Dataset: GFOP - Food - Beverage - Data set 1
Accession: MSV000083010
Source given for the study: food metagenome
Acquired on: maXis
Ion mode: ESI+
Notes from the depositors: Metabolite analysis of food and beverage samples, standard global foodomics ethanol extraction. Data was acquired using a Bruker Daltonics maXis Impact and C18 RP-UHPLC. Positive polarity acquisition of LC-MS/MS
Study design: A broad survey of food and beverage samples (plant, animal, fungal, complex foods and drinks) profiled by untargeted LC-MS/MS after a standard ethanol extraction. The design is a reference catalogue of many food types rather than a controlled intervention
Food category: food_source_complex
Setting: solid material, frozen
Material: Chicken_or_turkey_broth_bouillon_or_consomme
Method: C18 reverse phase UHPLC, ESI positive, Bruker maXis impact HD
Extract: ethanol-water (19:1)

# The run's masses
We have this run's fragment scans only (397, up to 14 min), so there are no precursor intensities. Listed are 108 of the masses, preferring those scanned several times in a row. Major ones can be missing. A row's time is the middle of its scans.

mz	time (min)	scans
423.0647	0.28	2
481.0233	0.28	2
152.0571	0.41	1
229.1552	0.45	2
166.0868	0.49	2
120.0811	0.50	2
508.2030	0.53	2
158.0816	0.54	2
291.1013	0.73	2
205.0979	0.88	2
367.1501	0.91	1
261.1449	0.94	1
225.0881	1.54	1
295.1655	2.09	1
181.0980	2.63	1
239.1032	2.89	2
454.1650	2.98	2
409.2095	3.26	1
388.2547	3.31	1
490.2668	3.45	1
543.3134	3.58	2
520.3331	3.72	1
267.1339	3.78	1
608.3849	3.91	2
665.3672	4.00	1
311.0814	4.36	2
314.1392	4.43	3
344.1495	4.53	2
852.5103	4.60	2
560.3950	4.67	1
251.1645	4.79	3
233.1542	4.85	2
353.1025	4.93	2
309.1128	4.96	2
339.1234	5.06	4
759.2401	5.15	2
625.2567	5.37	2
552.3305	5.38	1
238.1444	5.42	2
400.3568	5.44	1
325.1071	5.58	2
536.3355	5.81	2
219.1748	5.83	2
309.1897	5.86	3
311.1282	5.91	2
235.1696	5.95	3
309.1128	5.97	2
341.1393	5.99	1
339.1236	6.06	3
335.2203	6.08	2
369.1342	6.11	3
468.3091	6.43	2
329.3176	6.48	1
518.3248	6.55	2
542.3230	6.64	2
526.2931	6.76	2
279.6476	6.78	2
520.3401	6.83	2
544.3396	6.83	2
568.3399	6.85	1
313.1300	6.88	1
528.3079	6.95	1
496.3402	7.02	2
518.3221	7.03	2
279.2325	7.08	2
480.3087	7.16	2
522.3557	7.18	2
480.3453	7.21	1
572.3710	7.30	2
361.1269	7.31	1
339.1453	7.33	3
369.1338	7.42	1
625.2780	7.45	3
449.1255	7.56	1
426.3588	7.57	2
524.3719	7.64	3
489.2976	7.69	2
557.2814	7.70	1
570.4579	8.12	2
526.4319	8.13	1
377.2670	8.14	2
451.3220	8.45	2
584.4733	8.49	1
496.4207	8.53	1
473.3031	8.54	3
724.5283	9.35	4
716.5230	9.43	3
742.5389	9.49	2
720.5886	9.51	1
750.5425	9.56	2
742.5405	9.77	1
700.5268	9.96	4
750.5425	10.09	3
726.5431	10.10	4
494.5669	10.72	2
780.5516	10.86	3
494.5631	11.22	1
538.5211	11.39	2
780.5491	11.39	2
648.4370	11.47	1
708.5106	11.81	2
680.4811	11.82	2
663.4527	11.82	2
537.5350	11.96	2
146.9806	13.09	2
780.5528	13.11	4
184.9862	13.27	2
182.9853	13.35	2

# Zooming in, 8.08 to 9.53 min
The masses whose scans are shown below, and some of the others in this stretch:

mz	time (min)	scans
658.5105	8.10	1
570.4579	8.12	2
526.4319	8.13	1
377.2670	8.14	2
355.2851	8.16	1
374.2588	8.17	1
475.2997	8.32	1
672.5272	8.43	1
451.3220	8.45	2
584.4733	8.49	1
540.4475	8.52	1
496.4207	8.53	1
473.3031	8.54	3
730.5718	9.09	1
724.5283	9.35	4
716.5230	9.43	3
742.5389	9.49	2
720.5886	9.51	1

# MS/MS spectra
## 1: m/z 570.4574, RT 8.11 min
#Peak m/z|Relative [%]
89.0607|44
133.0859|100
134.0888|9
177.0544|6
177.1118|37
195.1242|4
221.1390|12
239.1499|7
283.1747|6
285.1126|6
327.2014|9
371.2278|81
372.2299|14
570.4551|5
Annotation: C29H64NO9+; most likely C29H60O9 as [M+NH4]+. No structure assigned. Likely class: Organooxygen compounds.
Peak formulas, by exact mass: 570.4551 C29H64NO9+ (precursor); 371.2278 C16H35O9+; 327.2014 C14H31O8+; 283.1747 C12H27O7+; 239.1499 C10H23O6+; 221.1390 C10H21O5+; 195.1242 C8H19O5+; 177.1118 C8H17O4+; 177.0544 C10H9O3+; 133.0859 C6H13O3+; 89.0607 C4H9O2+
Possible structures for C29H60O9 [M+NH4]+ (probability): CCCCCCCCCCCC(C)OCCOCCOCCOCCOCCOCCOCCOCCO 0.26; CCCCCCCCCCCCCOCCOCCOCCOCCOCCOCCOCCOCCO 0.14; CCCCCCCCCCC(CC)OCCOCCOCCOCCOCCOCCOCCOCCO (in silico) 0.04; CCCCCCC(CCCCCC)OCCOCCOCCOCCOCCOCCOCCOCCO (in silico) 0.03; none of these 0.53

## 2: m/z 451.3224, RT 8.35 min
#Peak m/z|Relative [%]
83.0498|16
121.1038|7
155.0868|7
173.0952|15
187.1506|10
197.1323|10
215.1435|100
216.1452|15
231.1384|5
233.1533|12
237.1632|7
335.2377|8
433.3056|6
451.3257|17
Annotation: Ion formula C30H43O3+; adduct and structure open.
Peak formulas, by exact mass: 451.3257 C30H43O3+ (precursor); 335.2377 C24H31O+; 237.1632 C18H21+; 233.1533 C15H21O2+; 231.1384 C15H19O2+; 215.1435 C15H19O+; 197.1323 C15H17+; 155.0868 C12H11+; 83.0498 C5H7O+

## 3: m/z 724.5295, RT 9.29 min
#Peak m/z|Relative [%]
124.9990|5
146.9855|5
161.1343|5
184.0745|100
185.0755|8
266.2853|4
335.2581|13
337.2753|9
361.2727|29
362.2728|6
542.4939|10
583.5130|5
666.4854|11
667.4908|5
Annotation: Ion formula C41H75NO7P+; adduct and structure open. Likely class: Glycerophospholipids.
Peak formulas, by exact mass: 666.4854 C38H69NO6P+; 583.5130 C39H67O3+; 542.4939 C36H64NO2+; 361.2727 C23H37O3+; 337.2753 C21H37O3+; 335.2581 C21H35O3+; 266.2853 C18H36N+; 184.0745 C5H15NO4P+

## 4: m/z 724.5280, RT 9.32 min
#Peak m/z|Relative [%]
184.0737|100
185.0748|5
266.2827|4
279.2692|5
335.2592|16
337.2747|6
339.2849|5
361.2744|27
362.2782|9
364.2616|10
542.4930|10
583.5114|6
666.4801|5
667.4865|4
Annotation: Ion formula C41H75NO7P+; adduct and structure open. Likely class: Glycerophospholipids.
Peak formulas, by exact mass: 583.5114 C39H67O3+; 542.4930 C36H64NO2+; 364.2616 C18H39NO4P+; 361.2744 C23H37O3+; 337.2747 C21H37O3+; 335.2592 C21H35O3+; 279.2692 C19H35O+; 184.0737 C5H15NO4P+

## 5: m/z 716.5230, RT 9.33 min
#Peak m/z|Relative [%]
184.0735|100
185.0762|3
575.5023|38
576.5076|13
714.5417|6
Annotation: Ion formula C39H75NO8P+; adduct and structure open. Likely class: Glycerophospholipids.
Peak formulas, by exact mass: 575.5023 C37H67O4+; 184.0735 C5H15NO4P+

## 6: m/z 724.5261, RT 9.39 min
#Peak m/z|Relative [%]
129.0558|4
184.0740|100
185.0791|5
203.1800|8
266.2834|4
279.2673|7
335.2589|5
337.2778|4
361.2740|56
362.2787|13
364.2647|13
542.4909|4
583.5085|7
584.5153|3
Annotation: Ion formula C41H75NO7P+; adduct and structure open. Likely class: Glycerophospholipids.
Peak formulas, by exact mass: 583.5085 C39H67O3+; 364.2647 C25H34NO+; 361.2740 C23H37O3+; 335.2589 C21H35O3+; 279.2673 C19H35O+; 266.2834 C18H36N+; 203.1800 C15H23+; 184.0740 C5H15NO4P+

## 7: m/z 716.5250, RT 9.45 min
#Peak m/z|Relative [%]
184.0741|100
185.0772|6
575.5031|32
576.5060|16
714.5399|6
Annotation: Ion formula C39H75NO8P+; adduct and structure open. Likely class: Glycerophospholipids.
Peak formulas, by exact mass: 575.5031 C37H67O4+; 184.0741 C5H15NO4P+

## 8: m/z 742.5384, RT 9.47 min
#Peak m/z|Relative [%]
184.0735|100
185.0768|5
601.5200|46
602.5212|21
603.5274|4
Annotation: Ion formula C41H77NO8P+; adduct and structure open. Likely class: Glycerophospholipids.
Peak formulas, by exact mass: 601.5200 C39H69O4+; 184.0735 C5H15NO4P+

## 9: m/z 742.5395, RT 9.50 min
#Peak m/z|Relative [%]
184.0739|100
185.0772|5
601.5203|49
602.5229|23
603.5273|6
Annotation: Ion formula C41H77NO8P+; adduct and structure open. Likely class: Glycerophospholipids.
Peak formulas, by exact mass: 601.5203 C39H69O4+; 184.0739 C5H15NO4P+

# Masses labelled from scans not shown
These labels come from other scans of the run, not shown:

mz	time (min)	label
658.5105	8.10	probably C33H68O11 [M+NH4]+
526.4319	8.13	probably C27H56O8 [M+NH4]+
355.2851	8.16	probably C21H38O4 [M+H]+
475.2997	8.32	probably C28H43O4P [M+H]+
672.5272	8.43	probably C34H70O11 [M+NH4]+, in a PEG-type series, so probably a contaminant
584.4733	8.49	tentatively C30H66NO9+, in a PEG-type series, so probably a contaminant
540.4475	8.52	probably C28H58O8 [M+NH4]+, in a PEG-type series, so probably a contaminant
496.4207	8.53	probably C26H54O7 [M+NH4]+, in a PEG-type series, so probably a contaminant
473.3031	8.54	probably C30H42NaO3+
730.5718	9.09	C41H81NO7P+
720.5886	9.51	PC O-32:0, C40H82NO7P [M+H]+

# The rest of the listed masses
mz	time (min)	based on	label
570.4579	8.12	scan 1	probably C29H60O9 [M+NH4]+
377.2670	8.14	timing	probably [M+Na]+ of the molecule that gives 355.2851 (C21H38O4)
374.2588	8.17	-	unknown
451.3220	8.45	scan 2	C30H43O3+
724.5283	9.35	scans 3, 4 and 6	C41H75NO7P+
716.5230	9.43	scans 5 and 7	C39H75NO8P+
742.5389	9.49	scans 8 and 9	C41H77NO8P+

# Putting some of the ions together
- At 8.16 min, 2 masses probably come from one molecule, C21H38O4: 355.2851 [M+H]+ and 377.2670 [M+Na]+.